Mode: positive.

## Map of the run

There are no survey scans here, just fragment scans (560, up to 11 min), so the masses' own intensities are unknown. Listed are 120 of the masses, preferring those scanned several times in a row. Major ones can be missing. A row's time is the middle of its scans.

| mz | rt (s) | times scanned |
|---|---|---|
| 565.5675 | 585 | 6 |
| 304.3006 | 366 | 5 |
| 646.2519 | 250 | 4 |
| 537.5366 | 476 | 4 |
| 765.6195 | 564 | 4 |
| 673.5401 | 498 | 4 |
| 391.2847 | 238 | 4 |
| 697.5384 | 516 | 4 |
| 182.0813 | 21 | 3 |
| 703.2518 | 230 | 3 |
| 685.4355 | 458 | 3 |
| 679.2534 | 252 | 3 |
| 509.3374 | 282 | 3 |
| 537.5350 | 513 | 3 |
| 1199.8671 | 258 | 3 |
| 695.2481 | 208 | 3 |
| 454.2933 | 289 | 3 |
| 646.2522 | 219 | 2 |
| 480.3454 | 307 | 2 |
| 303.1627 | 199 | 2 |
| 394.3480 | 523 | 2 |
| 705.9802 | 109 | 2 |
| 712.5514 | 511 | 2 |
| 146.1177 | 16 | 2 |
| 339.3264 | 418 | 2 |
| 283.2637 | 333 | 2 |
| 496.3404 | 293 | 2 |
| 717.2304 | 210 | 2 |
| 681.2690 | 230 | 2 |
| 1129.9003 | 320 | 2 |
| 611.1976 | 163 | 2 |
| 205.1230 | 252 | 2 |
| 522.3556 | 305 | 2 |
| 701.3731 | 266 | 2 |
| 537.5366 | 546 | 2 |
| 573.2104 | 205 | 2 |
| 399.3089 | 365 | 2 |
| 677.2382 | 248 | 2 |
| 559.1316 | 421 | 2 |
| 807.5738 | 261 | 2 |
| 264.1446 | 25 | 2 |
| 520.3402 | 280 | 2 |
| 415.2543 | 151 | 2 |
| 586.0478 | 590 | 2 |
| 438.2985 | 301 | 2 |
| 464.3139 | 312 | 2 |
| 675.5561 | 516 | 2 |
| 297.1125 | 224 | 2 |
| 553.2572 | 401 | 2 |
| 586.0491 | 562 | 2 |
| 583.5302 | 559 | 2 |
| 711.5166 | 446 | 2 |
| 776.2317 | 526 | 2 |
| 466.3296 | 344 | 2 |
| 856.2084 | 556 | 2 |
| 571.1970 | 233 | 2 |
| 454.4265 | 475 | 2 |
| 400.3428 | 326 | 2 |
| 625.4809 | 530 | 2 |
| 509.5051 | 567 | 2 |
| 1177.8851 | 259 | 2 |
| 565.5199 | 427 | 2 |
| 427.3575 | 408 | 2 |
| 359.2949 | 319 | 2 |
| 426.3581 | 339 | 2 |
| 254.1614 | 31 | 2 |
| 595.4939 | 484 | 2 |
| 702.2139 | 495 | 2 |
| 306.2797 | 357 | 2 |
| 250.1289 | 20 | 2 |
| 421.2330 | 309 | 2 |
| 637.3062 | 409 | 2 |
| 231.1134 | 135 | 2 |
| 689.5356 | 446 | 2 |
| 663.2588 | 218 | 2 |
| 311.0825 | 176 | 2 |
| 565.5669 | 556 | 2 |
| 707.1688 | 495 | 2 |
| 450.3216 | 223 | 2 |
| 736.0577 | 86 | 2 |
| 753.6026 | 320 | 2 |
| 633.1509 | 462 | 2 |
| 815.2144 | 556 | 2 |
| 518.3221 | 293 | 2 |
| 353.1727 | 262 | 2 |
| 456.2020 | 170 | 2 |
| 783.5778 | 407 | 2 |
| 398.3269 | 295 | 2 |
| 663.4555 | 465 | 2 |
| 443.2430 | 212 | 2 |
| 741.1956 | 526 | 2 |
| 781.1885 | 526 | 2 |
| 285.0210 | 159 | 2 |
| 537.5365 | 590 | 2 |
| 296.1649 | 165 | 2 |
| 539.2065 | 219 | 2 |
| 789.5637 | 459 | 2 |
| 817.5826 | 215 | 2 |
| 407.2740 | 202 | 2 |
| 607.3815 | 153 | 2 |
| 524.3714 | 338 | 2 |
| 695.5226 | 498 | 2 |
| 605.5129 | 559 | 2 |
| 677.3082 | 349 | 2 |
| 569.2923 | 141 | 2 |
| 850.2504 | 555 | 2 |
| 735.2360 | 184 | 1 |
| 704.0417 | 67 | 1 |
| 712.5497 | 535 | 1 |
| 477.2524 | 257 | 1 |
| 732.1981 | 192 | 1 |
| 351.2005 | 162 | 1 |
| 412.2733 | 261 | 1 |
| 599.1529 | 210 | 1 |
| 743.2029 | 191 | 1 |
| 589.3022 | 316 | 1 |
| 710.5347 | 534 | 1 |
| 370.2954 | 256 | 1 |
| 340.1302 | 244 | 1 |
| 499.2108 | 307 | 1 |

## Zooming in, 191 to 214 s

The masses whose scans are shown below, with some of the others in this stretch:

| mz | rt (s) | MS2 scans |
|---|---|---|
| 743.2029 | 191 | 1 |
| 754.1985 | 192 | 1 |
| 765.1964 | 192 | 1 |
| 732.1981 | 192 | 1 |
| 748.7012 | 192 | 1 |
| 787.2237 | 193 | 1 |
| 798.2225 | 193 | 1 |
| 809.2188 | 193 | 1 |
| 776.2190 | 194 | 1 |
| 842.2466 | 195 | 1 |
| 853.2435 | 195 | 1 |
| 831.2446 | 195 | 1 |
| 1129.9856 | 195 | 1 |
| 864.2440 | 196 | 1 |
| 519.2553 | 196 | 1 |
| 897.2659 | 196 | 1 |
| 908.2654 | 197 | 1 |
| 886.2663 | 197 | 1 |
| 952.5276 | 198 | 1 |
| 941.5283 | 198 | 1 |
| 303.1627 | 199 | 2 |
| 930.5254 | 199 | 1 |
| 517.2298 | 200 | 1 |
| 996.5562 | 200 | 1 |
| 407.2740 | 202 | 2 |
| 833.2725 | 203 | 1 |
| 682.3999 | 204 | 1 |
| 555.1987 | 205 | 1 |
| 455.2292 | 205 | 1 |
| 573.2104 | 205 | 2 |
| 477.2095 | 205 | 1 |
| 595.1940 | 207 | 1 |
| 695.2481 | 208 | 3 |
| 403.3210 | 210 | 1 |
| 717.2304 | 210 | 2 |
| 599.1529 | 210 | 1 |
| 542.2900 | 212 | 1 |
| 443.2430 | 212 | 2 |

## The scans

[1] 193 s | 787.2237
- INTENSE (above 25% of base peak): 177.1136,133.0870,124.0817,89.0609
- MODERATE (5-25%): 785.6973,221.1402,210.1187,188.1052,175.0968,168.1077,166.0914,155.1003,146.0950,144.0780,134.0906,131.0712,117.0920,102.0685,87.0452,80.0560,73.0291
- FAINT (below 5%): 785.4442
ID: Low-mass fragments fit 131.0712 C6H11O3+, 73.0291 C3H5O2+.

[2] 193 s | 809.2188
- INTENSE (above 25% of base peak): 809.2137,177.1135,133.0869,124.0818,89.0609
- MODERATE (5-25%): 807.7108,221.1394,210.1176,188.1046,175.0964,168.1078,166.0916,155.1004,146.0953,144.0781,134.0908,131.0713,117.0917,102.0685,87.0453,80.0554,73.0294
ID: Low-mass fragments fit 133.0869 C6H13O3+, 117.0917 C6H13O2+. Commonly read as 133.0869 (polyethylene glycol unit), though other structures fit.

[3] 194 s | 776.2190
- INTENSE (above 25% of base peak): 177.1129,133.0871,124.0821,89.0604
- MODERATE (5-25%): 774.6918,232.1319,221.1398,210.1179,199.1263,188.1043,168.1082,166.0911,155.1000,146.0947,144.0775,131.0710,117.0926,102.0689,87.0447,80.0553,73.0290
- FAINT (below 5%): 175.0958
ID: Low-mass fragments fit 131.0710 C6H11O3+, 89.0604 C4H9O2+, 87.0447 C4H7O2+, 73.0290 C3H5O2+. Commonly read as 89.0604 (polyethylene glycol unit), though other structures fit.

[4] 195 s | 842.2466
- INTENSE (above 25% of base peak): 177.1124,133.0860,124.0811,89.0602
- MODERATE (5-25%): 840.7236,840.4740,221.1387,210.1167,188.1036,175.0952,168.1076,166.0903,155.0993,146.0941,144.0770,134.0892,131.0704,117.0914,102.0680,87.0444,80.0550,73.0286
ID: Low-mass fragments fit 144.0770 C5H10N3O2+, 133.0860 C6H13O3+, 131.0704 C6H11O3+, 117.0914 C6H13O2+, 89.0602 C4H9O2+, 87.0444 C4H7O2+, 73.0286 C3H5O2+. Commonly read as 133.0860 (polyethylene glycol unit), 89.0602 (polyethylene glycol unit), though other structures fit.

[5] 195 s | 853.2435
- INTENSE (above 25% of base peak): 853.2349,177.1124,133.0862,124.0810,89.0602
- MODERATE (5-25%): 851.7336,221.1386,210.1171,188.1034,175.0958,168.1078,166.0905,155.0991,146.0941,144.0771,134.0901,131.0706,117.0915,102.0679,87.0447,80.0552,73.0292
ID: Low-mass fragments fit 144.0771 C5H10N3O2+, 133.0862 C6H13O3+, 131.0706 C6H11O3+, 117.0915 C6H13O2+, 89.0602 C4H9O2+, 87.0447 C4H7O2+, 73.0292 C3H5O2+. Commonly read as 133.0862 (polyethylene glycol unit), 89.0602 (polyethylene glycol unit), though other structures fit.

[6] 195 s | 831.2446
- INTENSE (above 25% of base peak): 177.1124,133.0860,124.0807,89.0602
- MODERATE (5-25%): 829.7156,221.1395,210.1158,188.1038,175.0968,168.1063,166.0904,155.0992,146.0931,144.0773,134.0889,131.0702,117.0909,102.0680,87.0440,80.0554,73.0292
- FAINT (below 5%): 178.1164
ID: Low-mass fragments fit 133.0860 C6H13O3+, 89.0602 C4H9O2+, 87.0440 C4H7O2+, 73.0292 C3H5O2+. Commonly read as 133.0860 (polyethylene glycol unit), 89.0602 (polyethylene glycol unit), though other structures fit.

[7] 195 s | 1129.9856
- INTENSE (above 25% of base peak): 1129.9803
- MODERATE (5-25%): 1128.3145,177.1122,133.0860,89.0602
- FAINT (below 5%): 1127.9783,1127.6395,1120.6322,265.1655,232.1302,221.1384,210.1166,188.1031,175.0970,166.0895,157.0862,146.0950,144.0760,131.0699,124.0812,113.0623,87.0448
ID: Low-mass fragments fit 157.0862 C8H13O3+, 133.0860 C6H13O3+, 89.0602 C4H9O2+, 87.0448 C4H7O2+. Commonly read as 133.0860 (polyethylene glycol unit), 89.0602 (polyethylene glycol unit), though other structures fit.

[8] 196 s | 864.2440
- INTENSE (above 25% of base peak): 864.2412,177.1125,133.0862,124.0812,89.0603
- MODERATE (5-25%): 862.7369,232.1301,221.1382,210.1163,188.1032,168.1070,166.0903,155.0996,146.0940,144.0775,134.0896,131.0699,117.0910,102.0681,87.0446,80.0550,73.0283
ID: Low-mass fragments fit 133.0862 C6H13O3+, 89.0603 C4H9O2+, 87.0446 C4H7O2+, 73.0283 C3H5O2+. Commonly read as 133.0862 (polyethylene glycol unit), 89.0603 (polyethylene glycol unit), though other structures fit.

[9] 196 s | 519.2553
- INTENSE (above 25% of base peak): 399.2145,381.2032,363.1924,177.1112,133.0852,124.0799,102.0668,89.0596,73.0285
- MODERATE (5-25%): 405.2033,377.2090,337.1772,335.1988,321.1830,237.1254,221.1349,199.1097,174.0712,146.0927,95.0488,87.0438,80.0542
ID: Low-mass fragments fit 146.0927 C5H12N3O2+, 89.0596 C4H9O2+, 87.0438 C4H7O2+, 73.0285 C3H5O2+. Commonly read as 89.0596 (polyethylene glycol unit), though other structures fit.

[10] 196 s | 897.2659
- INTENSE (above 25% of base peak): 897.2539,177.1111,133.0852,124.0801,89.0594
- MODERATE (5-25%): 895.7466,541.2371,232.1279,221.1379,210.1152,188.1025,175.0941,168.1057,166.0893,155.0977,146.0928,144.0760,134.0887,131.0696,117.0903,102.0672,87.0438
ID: Low-mass fragments fit 146.0928 C5H12N3O2+, 89.0594 C4H9O2+, 87.0438 C4H7O2+. Commonly read as 89.0594 (polyethylene glycol unit), though other structures fit.

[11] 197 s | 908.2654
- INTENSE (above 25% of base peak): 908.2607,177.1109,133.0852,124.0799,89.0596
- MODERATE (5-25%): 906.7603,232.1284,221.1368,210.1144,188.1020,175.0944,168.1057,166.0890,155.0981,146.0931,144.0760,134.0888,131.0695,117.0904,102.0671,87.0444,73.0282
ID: Low-mass fragments fit 89.0596 C4H9O2+, 87.0444 C4H7O2+, 73.0282 C3H5O2+. Commonly read as 89.0596 (polyethylene glycol unit), though other structures fit.

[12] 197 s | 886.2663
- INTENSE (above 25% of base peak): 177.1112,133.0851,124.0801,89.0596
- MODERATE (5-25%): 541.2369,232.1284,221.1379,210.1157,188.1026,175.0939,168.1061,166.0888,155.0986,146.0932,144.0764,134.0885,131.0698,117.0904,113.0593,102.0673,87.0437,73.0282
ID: Low-mass fragments fit 144.0764 C5H10N3O2+, 89.0596 C4H9O2+, 87.0437 C4H7O2+, 73.0282 C3H5O2+. Commonly read as 89.0596 (polyethylene glycol unit), though other structures fit.

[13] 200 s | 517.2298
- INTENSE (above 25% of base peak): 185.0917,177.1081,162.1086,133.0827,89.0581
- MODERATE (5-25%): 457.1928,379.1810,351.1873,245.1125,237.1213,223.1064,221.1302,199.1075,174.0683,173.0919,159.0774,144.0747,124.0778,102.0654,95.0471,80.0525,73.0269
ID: Low-mass fragments fit 173.0919 C7H13N2O3+.

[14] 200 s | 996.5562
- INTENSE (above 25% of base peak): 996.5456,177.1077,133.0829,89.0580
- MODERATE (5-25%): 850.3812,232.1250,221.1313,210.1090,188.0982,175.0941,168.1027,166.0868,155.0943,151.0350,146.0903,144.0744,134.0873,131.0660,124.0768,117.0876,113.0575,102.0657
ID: Low-mass fragments fit 168.1027 C9H14NO2+, 102.0657 C3H8N3O+.

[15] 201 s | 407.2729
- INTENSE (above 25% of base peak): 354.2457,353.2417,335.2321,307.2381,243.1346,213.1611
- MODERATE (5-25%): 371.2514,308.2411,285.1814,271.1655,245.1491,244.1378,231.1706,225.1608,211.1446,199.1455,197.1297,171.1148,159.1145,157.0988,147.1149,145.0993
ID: Precursor loses 2 H2O to 371.2514, 3 H2O to 353.2417.

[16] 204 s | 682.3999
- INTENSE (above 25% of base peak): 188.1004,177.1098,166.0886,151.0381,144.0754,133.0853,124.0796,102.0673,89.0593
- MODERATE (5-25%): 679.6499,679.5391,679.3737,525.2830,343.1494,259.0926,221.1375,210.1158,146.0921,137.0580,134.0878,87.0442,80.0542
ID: Low-mass fragments fit 146.0921 C5H12N3O2+, 89.0593 C4H9O2+, 87.0442 C4H7O2+. Commonly read as 89.0593 (polyethylene glycol unit), though other structures fit.

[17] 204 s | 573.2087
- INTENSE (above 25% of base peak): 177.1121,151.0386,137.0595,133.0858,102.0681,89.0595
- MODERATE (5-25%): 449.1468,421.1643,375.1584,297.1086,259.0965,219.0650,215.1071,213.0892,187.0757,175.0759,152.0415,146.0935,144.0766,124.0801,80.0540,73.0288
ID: Low-mass fragments fit 144.0766 C5H10N3O2+, 89.0595 C4H9O2+, 73.0288 C3H5O2+. Commonly read as 89.0595 (polyethylene glycol unit), though other structures fit.

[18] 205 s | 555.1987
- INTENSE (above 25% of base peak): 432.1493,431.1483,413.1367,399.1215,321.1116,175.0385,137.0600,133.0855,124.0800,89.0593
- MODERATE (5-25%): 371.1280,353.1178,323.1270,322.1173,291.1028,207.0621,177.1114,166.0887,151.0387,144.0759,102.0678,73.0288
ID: Ion C33H31O8+, likely [M+H]+ of C33H30O8; structure open.
Fragment ions:
431.1483: C26H23O6+
371.1280: C24H19O4+
353.1178: C24H17O3+
323.1270: C20H19O4+
321.1116: C20H17O4+
291.1028: C19H15O3+
175.0385: C10H7O3+
151.0387: C8H7O3+
137.0600: C8H9O2+
73.0288: C3H5O2+

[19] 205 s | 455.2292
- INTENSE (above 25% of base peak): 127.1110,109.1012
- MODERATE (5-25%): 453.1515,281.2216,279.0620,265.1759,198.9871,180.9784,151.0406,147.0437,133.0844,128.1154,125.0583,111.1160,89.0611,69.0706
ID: Low-mass fragments fit 109.1012 C8H13+, 69.0706 C5H9+.

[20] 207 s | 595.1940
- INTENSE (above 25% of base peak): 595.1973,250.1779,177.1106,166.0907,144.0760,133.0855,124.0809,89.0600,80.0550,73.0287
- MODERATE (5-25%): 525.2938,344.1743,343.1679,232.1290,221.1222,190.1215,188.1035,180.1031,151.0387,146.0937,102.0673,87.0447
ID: Best ion formula, uncertain: C33H32NaO9+. This ion alone may not settle the call.

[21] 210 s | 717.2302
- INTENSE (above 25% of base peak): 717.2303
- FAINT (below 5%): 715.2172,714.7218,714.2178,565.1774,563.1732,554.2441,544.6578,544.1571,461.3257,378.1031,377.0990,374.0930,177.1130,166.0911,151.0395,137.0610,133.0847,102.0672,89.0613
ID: Ion formula C40H38NaO11+; adduct and structure open. This ion alone may not settle the call.

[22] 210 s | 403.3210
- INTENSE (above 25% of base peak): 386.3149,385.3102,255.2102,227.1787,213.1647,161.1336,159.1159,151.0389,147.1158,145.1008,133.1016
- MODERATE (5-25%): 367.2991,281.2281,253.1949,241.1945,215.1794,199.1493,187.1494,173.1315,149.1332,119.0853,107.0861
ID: Tentatively CC(CCC(O)CCO)C1CCC2C3C(O)CC4CC(O)CCC4(C)C3CC(O)C12C or a related isomer (C26H46O5, [M+H-2H2O]+). Class: Steroids and steroid derivatives.
Fragment ions:
385.3102: C26H41O2+ (H2O lost)
367.2991: C26H39O+ (2 H2O lost)
255.2102: C19H27+
241.1945: C18H25+
215.1794: C16H23+
213.1647: C16H21+
199.1493: C15H19+
187.1494: C14H19+
161.1336: C12H17+
151.0389: C8H7O3+
149.1332: C11H17+
145.1008: C11H13+
133.1016: C10H13+
119.0853: C9H11+
107.0861: C8H11+

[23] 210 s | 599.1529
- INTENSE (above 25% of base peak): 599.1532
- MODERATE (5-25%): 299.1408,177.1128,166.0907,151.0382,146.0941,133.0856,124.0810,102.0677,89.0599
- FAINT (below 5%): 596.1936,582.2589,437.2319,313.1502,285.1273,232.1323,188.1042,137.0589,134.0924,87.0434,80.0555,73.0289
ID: Low-mass fragments fit 89.0599 C4H9O2+, 73.0289 C3H5O2+. Commonly read as 89.0599 (polyethylene glycol unit), though other structures fit.

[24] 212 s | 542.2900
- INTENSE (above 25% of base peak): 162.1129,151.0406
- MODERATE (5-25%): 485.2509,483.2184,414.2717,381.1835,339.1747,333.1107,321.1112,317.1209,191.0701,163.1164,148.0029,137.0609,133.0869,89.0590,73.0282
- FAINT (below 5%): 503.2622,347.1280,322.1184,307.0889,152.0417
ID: Tentative formulas, best first: C26H44N3O7S+, score 0.15. Low-mass fragments fit 162.1129 C7H16NO3+, 133.0869 C6H13O3+, 73.0282 C3H5O2+.

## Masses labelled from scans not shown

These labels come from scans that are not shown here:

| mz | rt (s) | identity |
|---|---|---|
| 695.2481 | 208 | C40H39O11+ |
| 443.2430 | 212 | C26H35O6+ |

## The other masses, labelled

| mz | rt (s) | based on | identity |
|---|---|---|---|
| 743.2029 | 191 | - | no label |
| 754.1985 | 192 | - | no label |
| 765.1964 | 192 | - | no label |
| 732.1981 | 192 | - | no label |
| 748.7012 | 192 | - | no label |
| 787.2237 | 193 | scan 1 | no label |
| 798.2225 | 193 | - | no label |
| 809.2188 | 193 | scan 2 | no label |
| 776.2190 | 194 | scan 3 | no label |
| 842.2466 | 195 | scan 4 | no label |
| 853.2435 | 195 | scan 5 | no label |
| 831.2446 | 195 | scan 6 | no label |
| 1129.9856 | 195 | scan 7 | no label |
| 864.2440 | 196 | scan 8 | no label |
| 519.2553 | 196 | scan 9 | no label |
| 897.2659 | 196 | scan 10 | no label |
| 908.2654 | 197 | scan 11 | no label |
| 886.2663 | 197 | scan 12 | no label |
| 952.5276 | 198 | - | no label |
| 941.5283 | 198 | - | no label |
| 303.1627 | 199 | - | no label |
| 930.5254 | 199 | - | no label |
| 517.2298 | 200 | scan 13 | no label |
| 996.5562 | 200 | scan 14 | no label |
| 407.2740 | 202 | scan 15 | no label |
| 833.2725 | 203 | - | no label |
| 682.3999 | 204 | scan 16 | no label |
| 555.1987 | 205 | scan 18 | probably C33H30O8 [M+H]+ |
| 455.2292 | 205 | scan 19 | no label |
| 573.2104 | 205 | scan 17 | no label |
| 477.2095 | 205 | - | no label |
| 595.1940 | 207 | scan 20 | tentatively C33H32NaO9+ |
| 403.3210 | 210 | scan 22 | tentatively CC(CCC(O)CCO)C1CCC2C3C(O)CC4CC(O)CCC4(C)C3CC(O)C12C or an isomer, C26H46O5 [M+H-2H2O]+ |
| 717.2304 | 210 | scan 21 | probably C40H38NaO11+ |
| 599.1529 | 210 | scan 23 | no label |
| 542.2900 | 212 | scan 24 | no label |